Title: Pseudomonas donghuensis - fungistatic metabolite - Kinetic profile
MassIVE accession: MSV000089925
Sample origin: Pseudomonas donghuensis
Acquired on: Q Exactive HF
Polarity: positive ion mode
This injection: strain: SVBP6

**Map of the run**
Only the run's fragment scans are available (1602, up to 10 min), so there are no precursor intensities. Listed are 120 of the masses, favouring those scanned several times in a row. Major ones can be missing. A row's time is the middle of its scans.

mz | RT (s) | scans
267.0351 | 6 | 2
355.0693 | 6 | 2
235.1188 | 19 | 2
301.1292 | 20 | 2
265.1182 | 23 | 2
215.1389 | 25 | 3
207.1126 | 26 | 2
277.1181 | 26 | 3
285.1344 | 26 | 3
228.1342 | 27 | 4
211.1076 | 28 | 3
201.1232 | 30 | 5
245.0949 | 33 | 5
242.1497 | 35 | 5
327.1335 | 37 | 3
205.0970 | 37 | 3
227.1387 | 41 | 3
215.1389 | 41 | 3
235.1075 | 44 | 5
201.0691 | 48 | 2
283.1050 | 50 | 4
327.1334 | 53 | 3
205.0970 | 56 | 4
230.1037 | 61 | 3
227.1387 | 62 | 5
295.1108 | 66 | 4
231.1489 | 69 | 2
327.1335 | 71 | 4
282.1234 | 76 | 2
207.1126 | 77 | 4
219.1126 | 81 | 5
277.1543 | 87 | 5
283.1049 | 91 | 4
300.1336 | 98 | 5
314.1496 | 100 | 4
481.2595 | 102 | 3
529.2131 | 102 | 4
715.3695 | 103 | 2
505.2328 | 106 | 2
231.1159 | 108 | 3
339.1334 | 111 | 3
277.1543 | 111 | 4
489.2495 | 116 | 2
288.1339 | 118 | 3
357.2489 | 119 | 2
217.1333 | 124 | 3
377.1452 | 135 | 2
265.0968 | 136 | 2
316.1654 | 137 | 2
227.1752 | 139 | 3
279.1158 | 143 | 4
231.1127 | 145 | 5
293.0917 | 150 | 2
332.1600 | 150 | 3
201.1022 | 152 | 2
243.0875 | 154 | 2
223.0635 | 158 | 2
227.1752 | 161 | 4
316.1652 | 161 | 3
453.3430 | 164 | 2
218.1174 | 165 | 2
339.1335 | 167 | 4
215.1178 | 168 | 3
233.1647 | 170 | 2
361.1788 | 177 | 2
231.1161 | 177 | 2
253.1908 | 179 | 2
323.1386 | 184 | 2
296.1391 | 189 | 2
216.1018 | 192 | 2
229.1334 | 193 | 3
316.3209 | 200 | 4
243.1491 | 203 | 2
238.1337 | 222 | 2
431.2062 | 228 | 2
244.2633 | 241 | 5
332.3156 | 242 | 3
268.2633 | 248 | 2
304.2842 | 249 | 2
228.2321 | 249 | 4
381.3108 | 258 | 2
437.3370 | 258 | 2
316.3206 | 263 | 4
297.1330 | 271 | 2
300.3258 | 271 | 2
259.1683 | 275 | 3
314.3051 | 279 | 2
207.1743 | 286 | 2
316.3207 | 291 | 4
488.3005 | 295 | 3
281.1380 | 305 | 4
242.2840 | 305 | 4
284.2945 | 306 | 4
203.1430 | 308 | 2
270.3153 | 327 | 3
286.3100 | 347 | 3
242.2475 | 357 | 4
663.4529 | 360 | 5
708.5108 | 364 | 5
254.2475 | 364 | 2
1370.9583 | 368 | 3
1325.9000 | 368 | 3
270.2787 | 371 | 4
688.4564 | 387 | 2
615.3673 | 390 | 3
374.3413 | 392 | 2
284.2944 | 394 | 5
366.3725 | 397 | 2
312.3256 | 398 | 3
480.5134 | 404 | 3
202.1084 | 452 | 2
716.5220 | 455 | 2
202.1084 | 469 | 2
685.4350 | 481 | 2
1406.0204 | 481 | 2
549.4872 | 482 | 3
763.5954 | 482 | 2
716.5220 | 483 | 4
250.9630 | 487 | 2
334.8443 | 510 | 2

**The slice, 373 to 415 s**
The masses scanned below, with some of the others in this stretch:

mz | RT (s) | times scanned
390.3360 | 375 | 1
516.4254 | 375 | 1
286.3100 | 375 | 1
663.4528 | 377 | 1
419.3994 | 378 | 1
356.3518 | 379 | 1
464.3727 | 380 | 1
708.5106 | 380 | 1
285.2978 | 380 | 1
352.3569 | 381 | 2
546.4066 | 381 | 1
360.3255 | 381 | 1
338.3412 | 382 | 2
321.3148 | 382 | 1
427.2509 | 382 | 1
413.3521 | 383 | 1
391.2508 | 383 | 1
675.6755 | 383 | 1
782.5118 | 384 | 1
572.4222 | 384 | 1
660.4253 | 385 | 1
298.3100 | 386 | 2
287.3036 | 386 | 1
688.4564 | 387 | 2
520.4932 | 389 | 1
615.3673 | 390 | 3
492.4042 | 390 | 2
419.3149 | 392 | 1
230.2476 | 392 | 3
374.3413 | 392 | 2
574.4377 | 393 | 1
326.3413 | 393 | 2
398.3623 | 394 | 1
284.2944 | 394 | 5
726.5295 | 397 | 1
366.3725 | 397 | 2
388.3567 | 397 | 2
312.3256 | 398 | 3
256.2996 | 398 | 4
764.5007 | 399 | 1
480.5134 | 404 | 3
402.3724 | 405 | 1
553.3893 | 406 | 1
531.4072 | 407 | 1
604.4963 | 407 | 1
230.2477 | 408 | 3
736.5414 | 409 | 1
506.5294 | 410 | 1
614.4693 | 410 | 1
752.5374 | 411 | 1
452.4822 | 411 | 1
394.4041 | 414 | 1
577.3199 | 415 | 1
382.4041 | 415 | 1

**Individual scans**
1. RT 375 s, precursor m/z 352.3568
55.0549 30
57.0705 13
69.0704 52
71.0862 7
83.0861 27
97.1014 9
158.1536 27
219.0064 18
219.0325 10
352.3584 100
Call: C23H46NO+; most likely C23H45NO as [M+H]+. No structure assigned.
Annotated peaks: 55.0549 = C4H7+; 57.0705 = C4H9+; 69.0704 = C5H9+; 71.0862 = C5H11+; 83.0861 = C6H11+; 97.1014 = C7H13+; 158.1536 = C9H20NO+; 352.3584 = precursor

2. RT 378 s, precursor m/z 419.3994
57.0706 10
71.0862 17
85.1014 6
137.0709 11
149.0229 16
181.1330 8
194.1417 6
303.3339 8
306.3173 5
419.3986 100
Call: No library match. Formula: undetermined. Low-mass fragments fit 137.0709 C7H9N2O+, 85.1014 C6H13+.

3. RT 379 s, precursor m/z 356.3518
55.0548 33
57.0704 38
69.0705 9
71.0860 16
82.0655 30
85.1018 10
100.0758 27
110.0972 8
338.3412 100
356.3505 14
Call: C22H46NO2+; most likely C22H45NO2 as [M+H]+. No structure assigned.
Annotated peaks: 55.0548 = C4H7+; 57.0704 = C4H9+; 69.0705 = C5H9+; 71.0860 = C5H11+; 82.0655 = C5H8N+; 85.1018 = C6H13+; 100.0758 = C5H10NO+; 110.0972 = C7H12N+; 338.3412 = C22H44NO+; 356.3505 = precursor

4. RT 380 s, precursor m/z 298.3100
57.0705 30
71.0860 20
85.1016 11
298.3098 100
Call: Ion formula C19H40NO+; adduct and structure open.
Annotated peaks: 57.0705 = C4H9+; 71.0860 = C5H11+; 85.1016 = C6H13+; 298.3098 = precursor

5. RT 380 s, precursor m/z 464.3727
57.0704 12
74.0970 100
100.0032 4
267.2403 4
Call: Best ion formula, uncertain: C28H50NO4+.
Annotated peaks: 57.0704 = C4H9+; 74.0970 = C4H12N+; 100.0032 = C3H2NO3+

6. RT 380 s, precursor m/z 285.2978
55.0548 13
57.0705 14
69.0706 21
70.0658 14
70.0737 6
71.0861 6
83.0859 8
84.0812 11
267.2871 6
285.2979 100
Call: C18H38NO+; most likely C18H37NO as [M+H]+. No structure assigned. What was isolated is the M+1 isotope of that ion.

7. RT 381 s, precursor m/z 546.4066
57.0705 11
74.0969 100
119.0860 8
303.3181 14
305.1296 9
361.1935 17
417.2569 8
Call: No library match. Tentative formulas, best first: C33H57NO3P+ 0.14. Low-mass fragments fit 119.0860 C9H11+, 74.0969 C4H12N+.

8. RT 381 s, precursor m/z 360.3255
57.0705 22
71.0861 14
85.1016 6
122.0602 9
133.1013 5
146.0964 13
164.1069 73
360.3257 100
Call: Ion formula C24H42NO+; adduct and structure open.
Annotated peaks: 57.0705 = C4H9+; 71.0861 = C5H11+; 85.1016 = C6H13+; 122.0602 = C7H8NO+; 133.1013 = C10H13+; 146.0964 = C10H12N+; 164.1069 = C10H14NO+; 360.3257 = precursor

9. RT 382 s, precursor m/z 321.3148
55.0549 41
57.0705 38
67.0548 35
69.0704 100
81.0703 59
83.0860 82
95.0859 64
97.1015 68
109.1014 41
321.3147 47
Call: Ion formula C22H41O+; adduct and structure open. Class: Fatty Acyls. May be an in-source fragment.
Annotated peaks: 55.0549 = C4H7+; 57.0705 = C4H9+; 67.0548 = C5H7+; 69.0704 = C5H9+; 81.0703 = C6H9+; 83.0860 = C6H11+; 95.0859 = C7H11+; 97.1015 = C7H13+; 109.1014 = C8H13+; 321.3147 = precursor

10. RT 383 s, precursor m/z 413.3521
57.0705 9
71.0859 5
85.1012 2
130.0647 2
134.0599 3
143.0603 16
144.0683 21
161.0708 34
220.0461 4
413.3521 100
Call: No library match. Tentative formulas, best first: C27H45N2O+ 0.87. Top candidate: [M+H]+ of C27H44N2O. If C27H45N2O+: assigned product ions: 161.0708 C9H9N2O+, 143.0603 C9H7N2+, 134.0599 C8H8NO+, 130.0647 C9H8N+, 85.1012 C6H13+, 71.0859 C5H11+, 57.0705 C4H9+.

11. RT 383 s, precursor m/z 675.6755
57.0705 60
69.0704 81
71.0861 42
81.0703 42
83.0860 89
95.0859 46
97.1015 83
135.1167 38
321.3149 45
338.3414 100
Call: Ion formula C44H87N2O2+; adduct and structure open. Class: Fatty Acyls.
Annotated peaks: 57.0705 = C4H9+; 69.0704 = C5H9+; 71.0861 = C5H11+; 81.0703 = C6H9+; 83.0860 = C6H11+; 95.0859 = C7H11+; 97.1015 = C7H13+; 135.1167 = C10H15+; 321.3149 = C22H41O+; 338.3414 = C22H44NO+

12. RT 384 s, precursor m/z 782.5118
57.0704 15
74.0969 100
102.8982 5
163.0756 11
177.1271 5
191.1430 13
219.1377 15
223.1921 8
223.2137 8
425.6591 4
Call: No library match. Formula: undetermined. Low-mass fragments fit 74.0969 C4H12N+, 57.0704 C4H9+.

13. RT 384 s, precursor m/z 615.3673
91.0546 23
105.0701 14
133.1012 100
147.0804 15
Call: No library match. Tentative formulas, best first: C39H51O6+ 0.76. Top candidate: [M+H]+ of C39H50O6. If C39H51O6+: assigned product ions: 147.0804 C10H11O+, 133.1012 C10H13+, 105.0701 C8H9+, 91.0546 C7H7+.

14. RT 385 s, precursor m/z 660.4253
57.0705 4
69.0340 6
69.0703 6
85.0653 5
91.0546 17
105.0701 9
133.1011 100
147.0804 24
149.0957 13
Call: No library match. Tentative formulas, best first: C41H58NO6+ 0.59. If C41H58NO6+: assigned product ions: 149.0957 C10H13O+, 147.0804 C10H11O+, 133.1011 C10H13+, 105.0701 C8H9+, 91.0546 C7H7+, 85.0653 C5H9O+, 69.0703 C5H9+, 69.0340 C4H5O+, 57.0705 C4H9+.

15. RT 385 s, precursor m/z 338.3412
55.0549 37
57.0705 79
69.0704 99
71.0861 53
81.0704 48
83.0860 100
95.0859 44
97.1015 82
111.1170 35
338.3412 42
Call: Comes out with scan 3, and the two masses fit one molecule, C22H45NO2, as [M+H]+ there and [M+H-H2O]+ here. The ion is then C22H44NO+.
Annotated peaks: 55.0549 = C4H7+; 57.0705 = C4H9+; 69.0704 = C5H9+; 71.0861 = C5H11+; 81.0704 = C6H9+; 83.0860 = C6H11+; 95.0859 = C7H11+; 97.1015 = C7H13+; 111.1170 = C8H15+; 338.3412 = precursor

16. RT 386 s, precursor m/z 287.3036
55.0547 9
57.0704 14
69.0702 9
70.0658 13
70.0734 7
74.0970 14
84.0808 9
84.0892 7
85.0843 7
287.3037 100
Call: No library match. Formula: undetermined. Low-mass fragments fit 84.0808 C5H10N+, 69.0702 C5H9+, 57.0704 C4H9+, 55.0547 C4H7+. Often a marker: 84.0808 (lysine or pipecolate immonium); isomers are possible.

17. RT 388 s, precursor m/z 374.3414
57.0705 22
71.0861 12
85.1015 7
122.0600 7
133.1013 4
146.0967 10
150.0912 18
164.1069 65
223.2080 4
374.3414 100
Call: C25H44NO+; most likely C25H43NO as [M+H]+. No structure assigned.
Annotated peaks: 57.0705 = C4H9+; 71.0861 = C5H11+; 85.1015 = C6H13+; 122.0600 = C7H8NO+; 133.1013 = C10H13+; 146.0967 = C10H12N+; 150.0912 = C9H12NO+; 164.1069 = C10H14NO+; 374.3414 = precursor

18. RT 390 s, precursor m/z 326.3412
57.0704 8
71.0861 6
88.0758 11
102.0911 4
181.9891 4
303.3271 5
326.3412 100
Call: Likely 4-heptadecylmorpholine, CCCCCCCCCCCCCCCCCN1CCOCC1 or a close isomer (C21H43NO, [M+H]+).
Annotated peaks: 57.0704 = C4H9+; 71.0861 = C5H11+; 88.0758 = C4H10NO+; 102.0911 = C5H12NO+; 326.3412 = precursor

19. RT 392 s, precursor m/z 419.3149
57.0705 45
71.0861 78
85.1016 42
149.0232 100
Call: C26H43O4+; most likely C26H42O4 as [M+H]+. No structure assigned. Class: Benzene and substituted derivatives.
Annotated peaks: 57.0705 = C4H9+; 71.0861 = C5H11+; 85.1016 = C6H13+; 149.0232 = C8H5O3+

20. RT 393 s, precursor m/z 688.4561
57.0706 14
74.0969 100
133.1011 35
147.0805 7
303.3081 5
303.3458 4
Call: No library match. Tentative formulas, best first: C43H62NO6+ 0.37; C35H66N3O8S+ 0.11. Low-mass fragments fit 133.1011 C10H13+, 74.0969 C4H12N+.

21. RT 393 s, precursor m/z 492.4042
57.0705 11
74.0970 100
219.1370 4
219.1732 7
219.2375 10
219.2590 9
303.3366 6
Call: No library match. Tentative formulas, best first: C30H54NO4+ 0.16. Low-mass fragments fit 74.0970 C4H12N+.

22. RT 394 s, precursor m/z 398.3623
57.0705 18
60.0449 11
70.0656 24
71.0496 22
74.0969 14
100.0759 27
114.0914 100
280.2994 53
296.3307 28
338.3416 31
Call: C24H48NO3+; most likely C24H47NO3 as [M+H]+. No structure assigned. Class: Carboxylic acids and derivatives.
Annotated peaks: 57.0705 = C4H9+; 60.0449 = C2H6NO+; 70.0656 = C4H8N+; 71.0496 = C4H7O+; 74.0969 = C4H12N+; 100.0759 = C5H10NO+; 114.0914 = C6H12NO+; 280.2994 = C19H38N+; 296.3307 = C20H42N+; 338.3416 = C22H44NO+

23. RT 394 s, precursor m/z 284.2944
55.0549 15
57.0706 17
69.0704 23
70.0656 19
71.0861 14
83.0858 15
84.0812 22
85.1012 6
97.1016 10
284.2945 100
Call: C18H38NO+; most likely C18H37NO as [M+H]+. No structure assigned.
Annotated peaks: 55.0549 = C4H7+; 57.0706 = C4H9+; 69.0704 = C5H9+; 70.0656 = C4H8N+; 71.0861 = C5H11+; 83.0858 = C6H11+; 84.0812 = C5H10N+; 85.1012 = C6H13+; 97.1016 = C7H13+; 284.2945 = precursor
Chance of each structure for C18H37NO [M+H]+: N-octadecylidenehydroxylamine, CCCCCCCCCCCCCCCCCC=NO 18%; none of these 82%

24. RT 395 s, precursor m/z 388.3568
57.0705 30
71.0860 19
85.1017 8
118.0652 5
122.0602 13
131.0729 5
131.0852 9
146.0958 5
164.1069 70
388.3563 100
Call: C26H46NO+; most likely C26H45NO as [M+H]+. No structure assigned.
Annotated peaks: 57.0705 = C4H9+; 71.0860 = C5H11+; 85.1017 = C6H13+; 118.0652 = C8H8N+; 122.0602 = C7H8NO+; 131.0852 = C10H11+; 146.0958 = C10H12N+; 164.1069 = C10H14NO+; 388.3563 = precursor

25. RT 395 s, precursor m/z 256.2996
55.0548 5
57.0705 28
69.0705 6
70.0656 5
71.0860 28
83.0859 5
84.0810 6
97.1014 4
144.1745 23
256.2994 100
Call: Ion formula C17H38N+; adduct and structure open. Class: Organonitrogen compounds.
Annotated peaks: 55.0548 = C4H7+; 57.0705 = C4H9+; 69.0705 = C5H9+; 71.0860 = C5H11+; 83.0859 = C6H11+; 97.1014 = C7H13+; 144.1745 = C9H22N+; 256.2994 = precursor

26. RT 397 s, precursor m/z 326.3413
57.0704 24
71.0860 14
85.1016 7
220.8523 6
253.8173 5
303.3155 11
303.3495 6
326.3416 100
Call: Ion formula C21H44NO+; adduct and structure open.
Annotated peaks: 57.0704 = C4H9+; 71.0860 = C5H11+; 85.1016 = C6H13+; 326.3416 = precursor

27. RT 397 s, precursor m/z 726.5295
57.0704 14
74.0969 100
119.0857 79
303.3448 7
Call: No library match. Tentative formulas, best first: C44H72NO7+ 0.69. Top candidate: [M+H]+ of C44H71NO7. If C44H72NO7+: assigned ions: 119.0857 C9H11+, 74.0969 C4H12N+, 57.0704 C4H9+.

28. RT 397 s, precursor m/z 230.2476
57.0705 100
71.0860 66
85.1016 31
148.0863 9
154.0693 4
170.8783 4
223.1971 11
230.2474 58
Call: Ion formula C14H32NO+; adduct and structure open.
Annotated peaks: 57.0705 = C4H9+; 71.0860 = C5H11+; 85.1016 = C6H13+; 230.2474 = precursor

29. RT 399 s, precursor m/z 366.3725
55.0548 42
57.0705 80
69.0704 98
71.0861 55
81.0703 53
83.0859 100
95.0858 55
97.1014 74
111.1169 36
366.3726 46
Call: C24H48NO+; most likely C24H47NO as [M+H]+. No structure assigned. Class: Fatty Acyls.
Annotated peaks: 55.0548 = C4H7+; 57.0705 = C4H9+; 69.0704 = C5H9+; 71.0861 = C5H11+; 81.0703 = C6H9+; 83.0859 = C6H11+; 95.0858 = C7H11+; 97.1014 = C7H13+; 111.1169 = C8H15+; 366.3726 = precursor

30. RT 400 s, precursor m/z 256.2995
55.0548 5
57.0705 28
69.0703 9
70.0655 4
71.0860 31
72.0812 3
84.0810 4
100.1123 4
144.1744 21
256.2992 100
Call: Ion formula C17H38N+; adduct and structure open. Class: Organonitrogen compounds.
Annotated peaks: 55.0548 = C4H7+; 57.0705 = C4H9+; 69.0703 = C5H9+; 71.0860 = C5H11+; 72.0812 = C4H10N+; 100.1123 = C6H14N+; 144.1744 = C9H22N+; 256.2992 = precursor

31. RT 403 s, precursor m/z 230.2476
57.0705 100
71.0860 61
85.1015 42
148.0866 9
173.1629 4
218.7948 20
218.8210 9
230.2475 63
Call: Ion formula C14H32NO+; adduct and structure open.
Annotated peaks: 57.0705 = C4H9+; 71.0860 = C5H11+; 85.1015 = C6H13+; 230.2475 = precursor

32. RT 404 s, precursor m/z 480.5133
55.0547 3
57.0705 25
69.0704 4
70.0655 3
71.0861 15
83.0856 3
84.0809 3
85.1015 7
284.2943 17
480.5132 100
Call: C32H66NO+; most likely C32H65NO as [M+H]+. No structure assigned.
Annotated peaks: 55.0547 = C4H7+; 57.0705 = C4H9+; 69.0704 = C5H9+; 70.0655 = C4H8N+; 71.0861 = C5H11+; 83.0856 = C6H11+; 84.0809 = C5H10N+; 85.1015 = C6H13+; 284.2943 = C18H38NO+; 480.5132 = precursor

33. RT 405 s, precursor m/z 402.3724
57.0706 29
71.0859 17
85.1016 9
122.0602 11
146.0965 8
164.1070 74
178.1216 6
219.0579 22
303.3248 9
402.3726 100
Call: C27H48NO+; most likely C27H47NO as [M+H]+. No structure assigned.
Annotated peaks: 57.0706 = C4H9+; 71.0859 = C5H11+; 85.1016 = C6H13+; 122.0602 = C7H8NO+; 146.0965 = C10H12N+; 164.1070 = C10H14NO+; 402.3726 = precursor

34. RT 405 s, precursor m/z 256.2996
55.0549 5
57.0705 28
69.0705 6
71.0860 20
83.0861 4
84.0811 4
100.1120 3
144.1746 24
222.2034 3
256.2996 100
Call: Ion formula C17H38N+; adduct and structure open. Class: Organonitrogen compounds.
Annotated peaks: 55.0549 = C4H7+; 57.0705 = C4H9+; 69.0705 = C5H9+; 71.0860 = C5H11+; 83.0861 = C6H11+; 100.1120 = C6H14N+; 144.1746 = C9H22N+; 256.2996 = precursor

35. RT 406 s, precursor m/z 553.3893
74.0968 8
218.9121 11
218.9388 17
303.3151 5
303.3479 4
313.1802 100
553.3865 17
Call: Likely CCCCCCCCCCCCOC(=O)CCSCCC(=O)OCCCCCCC(O)CCCCC or a close isomer (C30H58O5S, [M+Na]+). Class: Carboxylic acids and derivatives. Another ion of the same compound would help confirm this.
Annotated peaks: 313.1802 = C15H30NaO3S+; 553.3865 = precursor

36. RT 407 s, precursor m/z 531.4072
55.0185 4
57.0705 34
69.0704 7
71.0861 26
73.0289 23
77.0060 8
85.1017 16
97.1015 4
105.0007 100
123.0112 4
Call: Comes out with scan 35, and the two masses fit one molecule, C30H58O5S, as [M+Na]+ there and [M+H]+ here. Likely CCCCCCCCCCCCOC(=O)CCSCCC(=O)OCCCCCCC(O)CCCCC or a close isomer (C30H58O5S, [M+H]+). Class: Carboxylic acids and derivatives.
Annotated peaks: 55.0185 = C3H3O+; 57.0705 = C4H9+; 69.0704 = C5H9+; 71.0861 = C5H11+; 73.0289 = C3H5O2+; 77.0060 = C2H5OS+; 85.1017 = C6H13+; 97.1015 = C7H13+; 105.0007 = C3H5O2S+; 123.0112 = C3H7O3S+

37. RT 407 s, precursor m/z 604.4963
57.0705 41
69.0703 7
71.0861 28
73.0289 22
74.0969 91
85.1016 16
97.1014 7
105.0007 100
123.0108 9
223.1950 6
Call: Best ion formula, uncertain: C34H70NO5S+.
Annotated peaks: 57.0705 = C4H9+; 69.0703 = C5H9+; 71.0861 = C5H11+; 73.0289 = C3H5O2+; 85.1016 = C6H13+; 97.1014 = C7H13+; 105.0007 = C3H5O2S+; 123.0108 = C3H7O3S+

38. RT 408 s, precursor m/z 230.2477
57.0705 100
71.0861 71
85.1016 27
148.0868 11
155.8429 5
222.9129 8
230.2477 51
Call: Ion formula C14H32NO+; adduct and structure open.
Annotated peaks: 57.0705 = C4H9+; 71.0861 = C5H11+; 85.1016 = C6H13+; 230.2477 = precursor

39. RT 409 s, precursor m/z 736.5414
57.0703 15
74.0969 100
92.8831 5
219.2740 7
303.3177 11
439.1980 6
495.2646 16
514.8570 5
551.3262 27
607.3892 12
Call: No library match. Tentative formulas, best first: C39H80NO7P2+ 0.10. Low-mass fragments fit 74.0969 C4H12N+, 57.0703 C4H9+.

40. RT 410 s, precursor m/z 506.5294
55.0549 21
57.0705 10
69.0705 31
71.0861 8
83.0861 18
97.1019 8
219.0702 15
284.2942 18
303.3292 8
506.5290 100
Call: Ion formula C34H68NO+; adduct and structure open.
Annotated peaks: 55.0549 = C4H7+; 57.0705 = C4H9+; 69.0705 = C5H9+; 71.0861 = C5H11+; 83.0861 = C6H11+; 97.1019 = C7H13+; 284.2942 = C18H38NO+; 506.5290 = precursor

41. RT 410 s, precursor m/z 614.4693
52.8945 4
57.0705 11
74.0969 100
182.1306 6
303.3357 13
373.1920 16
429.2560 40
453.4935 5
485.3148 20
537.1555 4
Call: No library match. Tentative formulas, best first: C38H65NO3P+ 0.09. Low-mass fragments fit 74.0969 C4H12N+.

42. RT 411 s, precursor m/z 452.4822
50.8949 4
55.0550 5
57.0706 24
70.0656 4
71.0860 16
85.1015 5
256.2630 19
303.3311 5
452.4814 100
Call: C30H62NO+; most likely C30H61NO as [M+H]+. No structure assigned.
Annotated peaks: 55.0550 = C4H7+; 57.0706 = C4H9+; 70.0656 = C4H8N+; 71.0860 = C5H11+; 85.1015 = C6H13+; 256.2630 = C16H34NO+; 452.4814 = precursor
Chance of each structure for C30H61NO [M+H]+: N,N-di(tetradecyl)acetamide, CCCCCCCCCCCCCCN(CCCCCCCCCCCCCC)C(C)=O 7%; N-pentadecyl-N-tetradecylformamide, CCCCCCCCCCCCCCCN(C=O)CCCCCCCCCCCCCC 4%; N-tetradecylhexadecanamide, CCCCCCCCCCCCCCCC(=O)NCCCCCCCCCCCCCC 4%; none of these 85%

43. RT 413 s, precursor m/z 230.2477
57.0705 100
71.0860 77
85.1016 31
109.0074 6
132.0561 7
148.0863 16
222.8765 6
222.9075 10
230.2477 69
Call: Ion formula C14H32NO+; adduct and structure open.
Annotated peaks: 57.0705 = C4H9+; 71.0860 = C5H11+; 85.1016 = C6H13+; 230.2477 = precursor

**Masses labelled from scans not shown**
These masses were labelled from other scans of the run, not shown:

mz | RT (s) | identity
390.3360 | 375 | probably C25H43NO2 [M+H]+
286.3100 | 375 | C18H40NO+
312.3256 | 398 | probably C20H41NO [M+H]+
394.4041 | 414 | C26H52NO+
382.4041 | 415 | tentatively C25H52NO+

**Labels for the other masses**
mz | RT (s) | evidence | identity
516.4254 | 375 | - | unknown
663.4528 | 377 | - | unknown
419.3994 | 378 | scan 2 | unknown
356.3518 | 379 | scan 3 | probably C22H45NO2 [M+H]+
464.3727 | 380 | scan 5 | tentatively C28H50NO4+
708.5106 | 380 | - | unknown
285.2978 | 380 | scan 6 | perhaps an isotope peak of C18H38NO+
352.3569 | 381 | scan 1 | probably C23H45NO [M+H]+
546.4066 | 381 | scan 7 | unknown
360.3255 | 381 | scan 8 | C24H42NO+
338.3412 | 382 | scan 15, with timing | probably [M+H-H2O]+ of the molecule that gives 356.3518 (C22H45NO2)
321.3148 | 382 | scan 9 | C22H41O+
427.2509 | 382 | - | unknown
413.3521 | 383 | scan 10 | unknown
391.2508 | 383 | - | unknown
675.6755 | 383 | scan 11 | C44H87N2O2+
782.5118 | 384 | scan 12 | unknown
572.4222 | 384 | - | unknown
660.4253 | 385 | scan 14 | unknown
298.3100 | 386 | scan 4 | C19H40NO+
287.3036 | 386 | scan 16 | unknown
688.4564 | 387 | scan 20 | unknown
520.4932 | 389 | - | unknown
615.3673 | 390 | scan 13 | unknown
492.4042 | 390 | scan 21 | unknown
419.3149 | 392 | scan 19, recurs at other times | probably C26H42O4 [M+H]+ (perhaps background, or a peak's tail)
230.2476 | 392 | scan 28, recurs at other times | C14H32NO+ (perhaps background, or a peak's tail)
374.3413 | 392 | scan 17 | probably C25H43NO [M+H]+
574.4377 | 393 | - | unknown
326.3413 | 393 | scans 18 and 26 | likely 4-heptadecylmorpholine or an isomer, C21H43NO [M+H]+, usually a lab contaminant
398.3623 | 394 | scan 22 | probably C24H47NO3 [M+H]+
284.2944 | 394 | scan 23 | probably C18H37NO [M+H]+
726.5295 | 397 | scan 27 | unknown
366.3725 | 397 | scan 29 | probably C24H47NO [M+H]+
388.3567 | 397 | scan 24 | probably C26H45NO [M+H]+
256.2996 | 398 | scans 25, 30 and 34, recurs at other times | C17H38N+ (perhaps background, or a peak's tail)
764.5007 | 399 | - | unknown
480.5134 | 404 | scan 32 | probably C32H65NO [M+H]+
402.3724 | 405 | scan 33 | probably C27H47NO [M+H]+
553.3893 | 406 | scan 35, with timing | probably [M+Na]+ of the molecule that gives 531.4072 (likely CCCCCCCCCCCCOC(=O)CCSCCC(=O)OCCCCCCC(O)CCCCC or an isomer), usually a lab contaminant
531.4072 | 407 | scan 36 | likely CCCCCCCCCCCCOC(=O)CCSCCC(=O)OCCCCCCC(O)CCCCC or an isomer, C30H58O5S [M+H]+, usually a lab contaminant
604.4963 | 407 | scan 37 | tentatively C34H70NO5S+
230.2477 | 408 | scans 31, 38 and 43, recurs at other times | C14H32NO+ (perhaps background, or a peak's tail)
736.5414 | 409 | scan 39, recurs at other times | unknown (perhaps background, or a peak's tail)
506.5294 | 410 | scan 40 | C34H68NO+
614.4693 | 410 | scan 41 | unknown
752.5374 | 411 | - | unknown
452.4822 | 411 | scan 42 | probably C30H61NO [M+H]+
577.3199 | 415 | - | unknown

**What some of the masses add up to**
- At 379 s, 2 masses probably come from one molecule, C22H45NO2: 356.3518 [M+H]+ and 338.3412 [M+H-H2O]+.
- At 407 s, 2 masses probably come from one molecule, likely CCCCCCCCCCCCOC(=O)CCSCCC(=O)OCCCCCCC(O)CCCCC or an isomer (C30H58O5S), usually a lab contaminant: 531.4072 [M+H]+ and 553.3893 [M+Na]+.